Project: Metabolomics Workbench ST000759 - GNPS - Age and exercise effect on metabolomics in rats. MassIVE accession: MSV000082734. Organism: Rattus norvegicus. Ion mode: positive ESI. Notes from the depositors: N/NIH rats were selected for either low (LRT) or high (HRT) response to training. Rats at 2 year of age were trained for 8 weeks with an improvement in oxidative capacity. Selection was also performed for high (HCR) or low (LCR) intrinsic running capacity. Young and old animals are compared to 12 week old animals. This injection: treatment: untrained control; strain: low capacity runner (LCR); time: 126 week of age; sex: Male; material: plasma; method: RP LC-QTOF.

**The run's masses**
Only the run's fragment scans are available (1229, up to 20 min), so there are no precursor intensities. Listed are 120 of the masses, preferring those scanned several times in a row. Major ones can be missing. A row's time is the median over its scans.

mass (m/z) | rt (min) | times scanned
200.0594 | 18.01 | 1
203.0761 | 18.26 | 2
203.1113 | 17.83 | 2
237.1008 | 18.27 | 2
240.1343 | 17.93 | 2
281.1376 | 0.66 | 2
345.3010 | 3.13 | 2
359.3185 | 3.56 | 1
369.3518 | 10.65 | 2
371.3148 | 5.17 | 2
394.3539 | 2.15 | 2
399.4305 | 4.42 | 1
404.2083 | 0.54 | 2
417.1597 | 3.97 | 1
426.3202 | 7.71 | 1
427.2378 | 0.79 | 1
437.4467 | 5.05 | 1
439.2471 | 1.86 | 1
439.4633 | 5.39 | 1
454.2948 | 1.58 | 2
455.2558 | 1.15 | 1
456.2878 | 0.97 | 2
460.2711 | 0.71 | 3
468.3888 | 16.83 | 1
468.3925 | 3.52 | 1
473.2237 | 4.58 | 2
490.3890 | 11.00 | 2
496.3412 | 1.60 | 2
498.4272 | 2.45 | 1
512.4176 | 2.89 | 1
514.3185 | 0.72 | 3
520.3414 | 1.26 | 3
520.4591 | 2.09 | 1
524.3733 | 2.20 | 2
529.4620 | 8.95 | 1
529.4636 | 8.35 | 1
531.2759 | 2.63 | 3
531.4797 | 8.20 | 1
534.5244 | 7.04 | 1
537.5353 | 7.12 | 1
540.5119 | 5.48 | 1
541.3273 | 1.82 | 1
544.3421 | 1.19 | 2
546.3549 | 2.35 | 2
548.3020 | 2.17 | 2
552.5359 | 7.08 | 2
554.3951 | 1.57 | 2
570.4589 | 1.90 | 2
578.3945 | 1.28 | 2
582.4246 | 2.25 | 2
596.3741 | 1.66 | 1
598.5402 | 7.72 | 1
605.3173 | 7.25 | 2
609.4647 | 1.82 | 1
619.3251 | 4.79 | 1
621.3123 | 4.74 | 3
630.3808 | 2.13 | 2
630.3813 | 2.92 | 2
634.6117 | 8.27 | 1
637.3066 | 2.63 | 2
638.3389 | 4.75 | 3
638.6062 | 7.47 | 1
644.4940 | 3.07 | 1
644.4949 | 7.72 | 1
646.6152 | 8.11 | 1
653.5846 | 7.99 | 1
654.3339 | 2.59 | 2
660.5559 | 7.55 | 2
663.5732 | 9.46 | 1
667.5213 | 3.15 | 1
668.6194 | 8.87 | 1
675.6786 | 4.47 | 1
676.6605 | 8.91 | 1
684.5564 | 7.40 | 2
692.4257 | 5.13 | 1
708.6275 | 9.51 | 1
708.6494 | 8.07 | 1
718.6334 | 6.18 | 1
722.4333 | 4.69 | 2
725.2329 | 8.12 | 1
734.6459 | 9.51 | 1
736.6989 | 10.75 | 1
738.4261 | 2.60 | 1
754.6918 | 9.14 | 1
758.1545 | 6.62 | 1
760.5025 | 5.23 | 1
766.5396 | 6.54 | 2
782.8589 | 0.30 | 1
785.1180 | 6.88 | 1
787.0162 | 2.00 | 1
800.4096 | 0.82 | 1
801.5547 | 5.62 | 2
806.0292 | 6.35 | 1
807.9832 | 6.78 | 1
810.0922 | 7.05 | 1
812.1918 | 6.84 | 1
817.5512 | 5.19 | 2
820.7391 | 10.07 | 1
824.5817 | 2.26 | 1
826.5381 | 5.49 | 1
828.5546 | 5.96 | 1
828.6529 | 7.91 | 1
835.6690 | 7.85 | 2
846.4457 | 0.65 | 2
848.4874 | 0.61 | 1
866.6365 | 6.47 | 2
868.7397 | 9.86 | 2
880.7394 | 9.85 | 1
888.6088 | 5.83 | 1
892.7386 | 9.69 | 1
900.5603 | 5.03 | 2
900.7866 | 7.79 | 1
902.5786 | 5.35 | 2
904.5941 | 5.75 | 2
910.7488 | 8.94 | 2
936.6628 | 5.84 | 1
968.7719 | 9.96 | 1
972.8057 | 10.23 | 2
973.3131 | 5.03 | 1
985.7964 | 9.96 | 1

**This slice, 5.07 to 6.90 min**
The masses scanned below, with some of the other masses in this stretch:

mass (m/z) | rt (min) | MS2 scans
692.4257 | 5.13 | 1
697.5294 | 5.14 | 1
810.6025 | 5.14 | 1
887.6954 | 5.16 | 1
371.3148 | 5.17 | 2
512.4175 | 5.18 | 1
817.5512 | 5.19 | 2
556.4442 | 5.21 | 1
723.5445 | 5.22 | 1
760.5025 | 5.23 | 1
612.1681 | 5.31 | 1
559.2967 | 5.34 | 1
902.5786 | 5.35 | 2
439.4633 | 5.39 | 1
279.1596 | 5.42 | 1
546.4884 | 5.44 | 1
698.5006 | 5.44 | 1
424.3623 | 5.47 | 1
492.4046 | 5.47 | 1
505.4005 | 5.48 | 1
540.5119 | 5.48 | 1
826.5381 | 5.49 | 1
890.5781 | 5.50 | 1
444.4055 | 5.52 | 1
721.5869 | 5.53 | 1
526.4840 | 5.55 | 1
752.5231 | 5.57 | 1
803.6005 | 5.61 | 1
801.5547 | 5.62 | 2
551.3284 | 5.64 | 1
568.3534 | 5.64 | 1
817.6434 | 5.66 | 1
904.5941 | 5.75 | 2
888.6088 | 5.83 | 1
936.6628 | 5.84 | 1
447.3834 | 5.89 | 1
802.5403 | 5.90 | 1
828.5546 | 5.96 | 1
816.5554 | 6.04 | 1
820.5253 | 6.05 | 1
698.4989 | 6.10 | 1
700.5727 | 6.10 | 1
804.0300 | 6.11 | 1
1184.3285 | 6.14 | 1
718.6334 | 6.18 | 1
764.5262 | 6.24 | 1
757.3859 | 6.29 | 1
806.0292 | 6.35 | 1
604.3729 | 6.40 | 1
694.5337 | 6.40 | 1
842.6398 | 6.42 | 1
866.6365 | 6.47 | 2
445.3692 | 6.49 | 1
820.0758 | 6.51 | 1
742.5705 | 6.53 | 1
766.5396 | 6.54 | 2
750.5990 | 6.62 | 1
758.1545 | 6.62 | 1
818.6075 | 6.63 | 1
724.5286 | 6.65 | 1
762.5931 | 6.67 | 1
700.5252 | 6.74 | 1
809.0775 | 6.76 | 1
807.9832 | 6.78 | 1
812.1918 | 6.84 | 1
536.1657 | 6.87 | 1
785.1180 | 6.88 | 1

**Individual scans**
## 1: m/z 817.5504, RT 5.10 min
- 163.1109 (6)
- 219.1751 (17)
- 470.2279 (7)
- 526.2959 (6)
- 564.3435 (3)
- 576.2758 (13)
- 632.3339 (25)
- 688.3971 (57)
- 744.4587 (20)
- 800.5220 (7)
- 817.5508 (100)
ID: Ion formula probably C48H73N4O7+. This scan alone may not settle the call. Estimated probability 0.71.
Annotated peaks:
  817.5508 C48H73N4O7+ precursor
  800.5220 C48H70N3O7+
  744.4587 C44H62N3O7+
  688.3971 C40H54N3O7+
  632.3339 C36H46N3O7+
  576.2758 C32H38N3O7+
  564.3435 C33H46N3O5+
  470.2279 C25H32N3O6+
  219.1751 C15H23O+
  163.1109 C9H13N3+•

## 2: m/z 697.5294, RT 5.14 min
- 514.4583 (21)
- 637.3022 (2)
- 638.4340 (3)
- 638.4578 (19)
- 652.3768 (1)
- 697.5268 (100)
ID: Probably SM 32:1;O2, C37H75N2O6P, as [M+Na]+. Estimated probability 0.87.
Annotated peaks:
  697.5268 C37H75N2NaO6P+ precursor
  638.4578 C34H66NNaO6P+

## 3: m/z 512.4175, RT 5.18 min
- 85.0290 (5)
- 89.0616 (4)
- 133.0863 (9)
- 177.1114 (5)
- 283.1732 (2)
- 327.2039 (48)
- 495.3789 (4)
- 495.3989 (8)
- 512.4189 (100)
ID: Likely formula C26H54O8 ([M+NH4]+, ion C26H58NO8+). Estimated probability 0.95. Likely class: Organooxygen compounds.
Candidates for C26H54O8 [M+NH4]+, with the chance of each:
  Dodecylheptaglycol, CCCCCCCCCCCCOCCOCCOCCOCCOCCOCCOCCO, p=14%
  CCCCCCCCCCC(C)OCCOCCOCCOCCOCCOCCOCCO (in silico), p=7%
  CCCCCCCC(CCCC)OCCOCCOCCOCCOCCOCCOCCO, p=6%
  none of these, p=73%
Annotated peaks:
  512.4189 C26H58NO8+ precursor
  327.2039 C14H31O8+
  177.1114 C8H17O4+
  133.0863 C6H13O3+
  85.0290 C4H5O2+

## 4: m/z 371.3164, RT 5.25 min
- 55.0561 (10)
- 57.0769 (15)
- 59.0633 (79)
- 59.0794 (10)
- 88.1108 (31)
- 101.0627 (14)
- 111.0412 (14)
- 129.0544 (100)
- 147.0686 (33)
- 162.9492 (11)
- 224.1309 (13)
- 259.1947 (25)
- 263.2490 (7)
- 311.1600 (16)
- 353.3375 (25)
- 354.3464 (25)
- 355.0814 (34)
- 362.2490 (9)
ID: Ion formula probably C22H43O4+.

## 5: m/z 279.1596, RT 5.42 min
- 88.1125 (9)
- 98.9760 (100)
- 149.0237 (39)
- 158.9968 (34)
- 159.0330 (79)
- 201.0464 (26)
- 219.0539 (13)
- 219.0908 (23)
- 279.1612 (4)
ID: Probably not a sample metabolite as such: calcium adduct ion, CaC10H27N2O4+. Estimated probability 0.73.

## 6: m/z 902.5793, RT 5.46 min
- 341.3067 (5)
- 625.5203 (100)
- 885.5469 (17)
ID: PI 38:5, C47H81O13P, [M+NH4]+; phosphatidylinositol by its class-specific fragments.
Annotated peaks:
  885.5469 C47H82O13P+
  341.3067 C21H41O3+

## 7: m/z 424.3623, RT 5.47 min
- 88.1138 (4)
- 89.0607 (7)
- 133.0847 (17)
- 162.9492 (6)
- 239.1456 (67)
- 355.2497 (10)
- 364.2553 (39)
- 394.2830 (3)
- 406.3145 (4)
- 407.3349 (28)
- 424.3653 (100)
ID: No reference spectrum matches. No confident formula. Precursor loses NH3 to 407.3349. Small ions: 89.0607 C4H9O2+.

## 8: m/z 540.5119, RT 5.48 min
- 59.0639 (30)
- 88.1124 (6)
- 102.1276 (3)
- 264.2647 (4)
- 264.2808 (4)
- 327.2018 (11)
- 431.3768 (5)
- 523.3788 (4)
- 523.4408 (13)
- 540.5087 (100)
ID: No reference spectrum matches. No confident formula. Small ions: 102.1276 C6H16N+, 88.1124 C5H14N+.

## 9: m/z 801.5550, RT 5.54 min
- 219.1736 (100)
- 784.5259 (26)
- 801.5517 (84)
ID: [M+NH4]+ of C48H69N3O6; best candidate, uncertain: Irganox 3114, CC(C)(C)c1cc(Cn2c(=O)n(Cc3cc(C(C)(C)C)c(O)c(C(C)(C)C)c3)c(=O)n(Cc3cc(C(C)(C)C)c(O)c(C(C)(C)C)c3)c2=O)cc(C(C)(C)C)c1O. Estimated probability 0.66. Likely class: Benzene and substituted derivatives.
Candidates for C48H69N3O6 [M+NH4]+, with the chance of each:
  Irganox 3114, CC(C)(C)c1cc(Cn2c(=O)n(Cc3cc(C(C)(C)C)c(O)c(C(C)(C)C)c3)c(=O)n(Cc3cc(C(C)(C)C)c(O)c(C(C)(C)C)c3)c2=O)cc(C(C)(C)C)c1O, p=66%
  none of these, p=34%
Annotated peaks:
  801.5517 C48H73N4O6+ precursor
  784.5259 C48H70N3O6+

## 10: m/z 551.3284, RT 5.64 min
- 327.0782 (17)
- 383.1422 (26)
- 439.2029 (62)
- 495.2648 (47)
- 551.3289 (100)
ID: [M+H]+ of C34H47O4P; best candidate, uncertain: bis(2,4-ditert-butylphenyl) phenyl phosphate, CC(C)(C)c1ccc(OP(=O)(Oc2ccccc2)Oc2ccc(C(C)(C)C)cc2C(C)(C)C)c(C(C)(C)C)c1. Estimated probability 0.55. Likely class: Organic phosphoric acids and derivatives.
Candidates for C34H47O4P [M+H]+, with the chance of each:
  bis(2,4-ditert-butylphenyl) phenyl phosphate, CC(C)(C)c1ccc(OP(=O)(Oc2ccccc2)Oc2ccc(C(C)(C)C)cc2C(C)(C)C)c(C(C)(C)C)c1, p=55%
  none of these, p=45%
Annotated peaks:
  551.3289 C34H48O4P+ precursor
  495.2648 C30H40O4P+
  439.2029 C26H32O4P+
  383.1422 C22H24O4P+
  327.0782 C18H16O4P+

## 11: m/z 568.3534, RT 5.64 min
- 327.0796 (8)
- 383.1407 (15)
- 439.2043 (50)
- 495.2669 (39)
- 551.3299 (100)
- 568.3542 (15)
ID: Elutes with scan 10, and the two masses fit one molecule, C34H47O4P, as [M+H]+ there and [M+NH4]+ here. So this ion is probably C34H51NO4P+.
Candidates for C34H47O4P [M+NH4]+, with the chance of each:
  bis(2,4-ditert-butylphenyl) phenyl phosphate, CC(C)(C)c1ccc(OP(=O)(Oc2ccccc2)Oc2ccc(C(C)(C)C)cc2C(C)(C)C)c(C(C)(C)C)c1, p=22%
  CC(C)(C)c1ccc(OP(=O)(Oc2ccc(C(C)(C)C)cc2)Oc2ccc(C(C)(C)C)cc2C(C)(C)C)cc1 (in silico), p=12%
  none of these, p=66%
Annotated peaks:
  568.3542 C34H51NO4P+ precursor
  551.3299 C34H48O4P+
  495.2669 C30H40O4P+
  439.2043 C26H32O4P+
  383.1407 C22H24O4P+
  327.0796 C18H16O4P+

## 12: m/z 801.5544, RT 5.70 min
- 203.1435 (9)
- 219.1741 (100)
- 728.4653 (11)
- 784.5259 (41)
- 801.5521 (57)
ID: [M+NH4]+ of C48H69N3O6; best candidate, uncertain: Irganox 3114, CC(C)(C)c1cc(Cn2c(=O)n(Cc3cc(C(C)(C)C)c(O)c(C(C)(C)C)c3)c(=O)n(Cc3cc(C(C)(C)C)c(O)c(C(C)(C)C)c3)c2=O)cc(C(C)(C)C)c1O. Estimated probability 0.66. Likely class: Benzene and substituted derivatives.
Candidates for C48H69N3O6 [M+NH4]+, with the chance of each:
  Irganox 3114, CC(C)(C)c1cc(Cn2c(=O)n(Cc3cc(C(C)(C)C)c(O)c(C(C)(C)C)c3)c(=O)n(Cc3cc(C(C)(C)C)c(O)c(C(C)(C)C)c3)c2=O)cc(C(C)(C)C)c1O, p=66%
  none of these, p=34%
Annotated peaks:
  801.5521 C48H73N4O6+ precursor
  784.5259 C48H70N3O6+
  728.4653 C44H62N3O6+
  219.1741 C15H23O+
  203.1435 C14H19O+

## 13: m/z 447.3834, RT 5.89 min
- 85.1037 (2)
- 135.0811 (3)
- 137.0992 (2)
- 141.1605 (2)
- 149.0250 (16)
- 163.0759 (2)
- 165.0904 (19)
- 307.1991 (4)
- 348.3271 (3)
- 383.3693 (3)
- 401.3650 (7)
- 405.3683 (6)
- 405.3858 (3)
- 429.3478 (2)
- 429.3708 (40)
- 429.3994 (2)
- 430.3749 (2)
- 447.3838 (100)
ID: Ion formula probably C29H51O3+. This spectrum alone may not be enough to confirm it. Estimated probability 0.54.
Candidates for C29H50O3 [M+H]+, with the chance of each:
  Tocopherylquinone, CC1=C(C)C(=O)C(CCC(C)(O)CCCC(C)CCCC(C)CCCC(C)C)=C(C)C1=O, p=17%
  Cc1c(O)c(C)c2c(c1CO)OC(C)(CCCC(C)CCCC(C)CCCC(C)C)CC2, p=8%
  Cc1c(C)c2c(c(C)c1O)CCC(C)(CCCC(C)CCCC(C)CCCC(C)(C)O)O2, p=3%
  CC1=C(C)C(C)(O)C(=O)C2=C1OC(C)(CCCC(C)CCCC(C)CCCC(C)C)CC2, p=3%
  none of these, p=69%
Annotated peaks:
  447.3838 C29H51O3+ precursor
  429.3708 C29H49O2+
  383.3693 C28H47+
  165.0904 C10H13O2+
  163.0759 C10H11O2+
  135.0811 C9H11O+

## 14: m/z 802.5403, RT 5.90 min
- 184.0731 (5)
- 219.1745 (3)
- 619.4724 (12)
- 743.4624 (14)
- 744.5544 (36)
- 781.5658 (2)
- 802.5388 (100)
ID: Ion formula probably C46H77NO8P+.

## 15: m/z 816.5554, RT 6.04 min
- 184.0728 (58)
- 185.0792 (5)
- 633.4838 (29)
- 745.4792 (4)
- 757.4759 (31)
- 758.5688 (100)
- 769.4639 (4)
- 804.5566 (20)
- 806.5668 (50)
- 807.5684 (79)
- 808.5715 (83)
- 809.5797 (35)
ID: Ion formula probably C45H80NNaO8P+. This scan alone may not settle the call.

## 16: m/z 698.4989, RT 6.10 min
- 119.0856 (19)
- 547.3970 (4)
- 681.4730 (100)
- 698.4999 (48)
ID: Ion formula probably C42H68NO7+. Estimated probability 0.58.
Candidates for C42H64O7 [M+NH4]+, with the chance of each:
  CCCCCCCCCCCCCCCCCC(=O)OCC(O)C1OC(c2ccc(C)c(C)c2)OC2COC(c3ccc(C)c(C)c3)OC21, p=14%
  none of these, p=86%
Annotated peaks:
  698.4999 C42H68NO7+ precursor
  681.4730 C42H65O7+
  547.3970 C33H55O6+
  119.0856 C9H11+

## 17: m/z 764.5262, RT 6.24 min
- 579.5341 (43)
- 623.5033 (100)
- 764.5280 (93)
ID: Ion formula C43H75NO8P+; adduct and structure open. This scan alone may not settle the call.

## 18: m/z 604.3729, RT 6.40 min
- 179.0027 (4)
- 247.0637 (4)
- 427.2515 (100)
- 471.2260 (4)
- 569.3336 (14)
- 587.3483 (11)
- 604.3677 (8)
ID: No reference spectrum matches. No confident formula. Precursor loses NH3 to 587.3483, H2O + NH3 to 569.3336.

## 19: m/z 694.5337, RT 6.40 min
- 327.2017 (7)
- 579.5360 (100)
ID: Ion formula probably C37H77NO8P+.

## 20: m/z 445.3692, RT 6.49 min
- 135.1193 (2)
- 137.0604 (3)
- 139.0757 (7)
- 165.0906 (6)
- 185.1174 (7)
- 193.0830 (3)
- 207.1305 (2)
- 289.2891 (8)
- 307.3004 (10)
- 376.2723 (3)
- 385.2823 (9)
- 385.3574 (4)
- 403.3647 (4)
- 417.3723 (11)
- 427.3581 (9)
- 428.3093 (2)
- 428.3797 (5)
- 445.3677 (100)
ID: Ion formula probably C29H49O3+. Estimated probability 0.81.
Candidates for C29H48O3 [M+H]+, with the chance of each:
  CCC(C(C)C)C(O)C(O)C(C)C1CCC2C3CC(=O)C4CC=CCC4(C)C3CCC12C, p=15%
  C=C1C(=CC=C2CCCC3(C)C2CCC3C(C)CCCC(O)(CC)CC)CC(O)CC1O, p=5%
  CCC(CCC(C)C1CCC2C3CCC4(OO)C=C(O)C=CC4(C)C3CCC12C)C(C)C, p=4%
  none of these, p=76%
Annotated peaks:
  445.3677 C29H49O3+ precursor
  427.3581 C29H47O2+
  417.3723 C28H49O2+
  307.3004 C21H39O+
  289.2891 C21H37+
  185.1174 C10H17O3+
  165.0906 C10H13O2+
  139.0757 C8H11O2+
  137.0604 C8H9O2+

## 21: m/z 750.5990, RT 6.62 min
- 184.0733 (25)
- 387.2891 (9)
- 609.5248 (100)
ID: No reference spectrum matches. Ranked ion formulas (unconfirmed): C41H85NO8P+ 0.46.

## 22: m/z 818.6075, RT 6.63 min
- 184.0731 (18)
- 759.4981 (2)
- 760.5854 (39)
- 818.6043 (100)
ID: Ion formula probably C48H85NO7P+. This scan alone may not settle the call.

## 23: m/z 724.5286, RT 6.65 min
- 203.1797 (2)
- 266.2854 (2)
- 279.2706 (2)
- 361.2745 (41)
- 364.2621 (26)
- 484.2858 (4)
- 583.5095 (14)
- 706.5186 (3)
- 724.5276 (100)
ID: A weak lead: PE O-36:5, C41H74NO7P, [M+H]+. Estimated probability 0.59.
Annotated peaks:
  724.5276 C41H75NO7P+ precursor
  706.5186 C41H73NO6P+
  583.5095 C39H67O3+
  484.2858 C25H43NO6P+
  361.2745 C23H37O3+
  279.2706 C19H35O+
  266.2854 C18H36N+
  203.1797 C15H23+

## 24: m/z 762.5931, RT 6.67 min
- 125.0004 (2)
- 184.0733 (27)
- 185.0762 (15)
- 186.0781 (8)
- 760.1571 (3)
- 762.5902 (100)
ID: Probably PC 34:1, C42H82NO8P, as [M+H]+. What was isolated is the M+2 isotope of that ion. Estimated probability 0.73.

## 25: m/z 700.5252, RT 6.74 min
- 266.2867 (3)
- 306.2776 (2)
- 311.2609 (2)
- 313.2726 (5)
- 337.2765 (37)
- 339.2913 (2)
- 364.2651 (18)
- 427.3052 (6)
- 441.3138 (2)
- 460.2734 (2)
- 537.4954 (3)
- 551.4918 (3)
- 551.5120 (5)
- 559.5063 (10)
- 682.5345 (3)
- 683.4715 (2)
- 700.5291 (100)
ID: A weak lead: PE O-34:3, C39H74NO7P, [M+H]+. Estimated probability 0.55.
Annotated peaks:
  700.5291 C39H75NO7P+ precursor
  559.5063 C37H67O3+
  441.3138 C25H46O4P+
  364.2651 C25H34NO+
  339.2913 C21H39O3+
  337.2765 C21H37O3+
  313.2726 C19H37O3+
  266.2867 C18H36N+

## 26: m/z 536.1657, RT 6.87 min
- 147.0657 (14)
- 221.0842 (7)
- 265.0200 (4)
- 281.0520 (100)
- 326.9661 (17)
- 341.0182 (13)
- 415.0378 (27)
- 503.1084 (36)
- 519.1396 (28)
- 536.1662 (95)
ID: Likely siloxane background ion. Estimated probability 0.95.

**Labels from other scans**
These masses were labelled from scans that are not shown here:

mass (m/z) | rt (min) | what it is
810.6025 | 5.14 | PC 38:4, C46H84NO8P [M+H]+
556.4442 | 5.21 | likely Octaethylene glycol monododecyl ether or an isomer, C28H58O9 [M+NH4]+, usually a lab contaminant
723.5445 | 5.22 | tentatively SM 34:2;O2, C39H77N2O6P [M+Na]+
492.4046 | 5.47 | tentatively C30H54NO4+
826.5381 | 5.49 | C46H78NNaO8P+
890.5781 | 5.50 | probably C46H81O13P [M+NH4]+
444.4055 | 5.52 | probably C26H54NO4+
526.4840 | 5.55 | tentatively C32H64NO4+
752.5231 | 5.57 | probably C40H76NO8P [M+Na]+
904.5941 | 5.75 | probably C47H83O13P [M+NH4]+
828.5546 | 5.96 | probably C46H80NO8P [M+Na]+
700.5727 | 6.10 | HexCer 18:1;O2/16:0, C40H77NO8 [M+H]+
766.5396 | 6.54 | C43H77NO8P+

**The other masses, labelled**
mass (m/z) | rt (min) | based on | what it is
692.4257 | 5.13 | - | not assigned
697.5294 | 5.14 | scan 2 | likely SM 32:1;O2, C37H75N2O6P [M+Na]+
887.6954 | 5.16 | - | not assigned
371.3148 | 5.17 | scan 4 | tentatively C22H43O4+
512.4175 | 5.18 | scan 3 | probably C26H54O8 [M+NH4]+
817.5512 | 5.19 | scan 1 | tentatively C48H73N4O7+
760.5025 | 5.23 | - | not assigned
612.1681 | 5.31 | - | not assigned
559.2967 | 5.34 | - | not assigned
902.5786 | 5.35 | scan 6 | PI 38:5, C47H81O13P [M+NH4]+
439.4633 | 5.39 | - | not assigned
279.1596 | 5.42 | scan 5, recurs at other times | probably a calcium adduct ion (perhaps background, or a peak's tail)
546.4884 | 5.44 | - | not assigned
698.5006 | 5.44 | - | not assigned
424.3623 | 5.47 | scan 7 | not assigned
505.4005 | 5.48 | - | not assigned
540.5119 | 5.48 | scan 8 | not assigned
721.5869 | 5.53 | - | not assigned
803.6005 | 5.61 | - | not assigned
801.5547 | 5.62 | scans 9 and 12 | tentatively Irganox 3114, C48H69N3O6 [M+NH4]+, usually a lab contaminant
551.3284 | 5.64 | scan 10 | tentatively bis(2,4-ditert-butylphenyl) phenyl phosphate, C34H47O4P [M+H]+, usually a lab contaminant
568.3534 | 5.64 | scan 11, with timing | probably [M+NH4]+ of the molecule that gives 551.3284 (tentatively bis(2,4-ditert-butylphenyl) phenyl phosphate), usually a lab contaminant
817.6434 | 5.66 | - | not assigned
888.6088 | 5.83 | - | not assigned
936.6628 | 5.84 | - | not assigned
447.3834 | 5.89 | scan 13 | tentatively C29H51O3+
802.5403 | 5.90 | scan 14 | tentatively C46H77NO8P+
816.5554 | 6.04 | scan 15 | tentatively C45H80NNaO8P+
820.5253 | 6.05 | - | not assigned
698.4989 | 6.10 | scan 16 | tentatively C42H68NO7+
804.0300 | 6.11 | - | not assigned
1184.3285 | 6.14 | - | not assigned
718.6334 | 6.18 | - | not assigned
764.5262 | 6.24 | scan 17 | probably C43H75NO8P+
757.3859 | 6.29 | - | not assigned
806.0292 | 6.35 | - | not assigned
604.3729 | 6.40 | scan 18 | not assigned
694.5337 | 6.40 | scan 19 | tentatively C37H77NO8P+
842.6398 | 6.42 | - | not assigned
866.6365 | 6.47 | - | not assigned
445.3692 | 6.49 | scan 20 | tentatively C29H49O3+
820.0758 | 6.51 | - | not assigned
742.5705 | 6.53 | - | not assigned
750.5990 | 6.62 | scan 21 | not assigned
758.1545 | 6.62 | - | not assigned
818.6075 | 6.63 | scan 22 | tentatively C48H85NO7P+
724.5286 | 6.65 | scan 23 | tentatively PE O-36:5, C41H74NO7P [M+H]+
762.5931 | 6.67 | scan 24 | perhaps an isotope peak of C42H83NO8P+
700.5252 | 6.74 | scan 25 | tentatively PE O-34:3, C39H74NO7P [M+H]+
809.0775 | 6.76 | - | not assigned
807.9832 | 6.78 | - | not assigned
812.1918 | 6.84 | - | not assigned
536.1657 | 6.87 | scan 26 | probably a siloxane background ion
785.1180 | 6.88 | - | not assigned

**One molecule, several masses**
- At 5.64 min, 2 masses probably come from one molecule, tentatively bis(2,4-ditert-butylphenyl) phenyl phosphate (C34H47O4P), usually a lab contaminant: 551.3284 [M+H]+ and 568.3534 [M+NH4]+.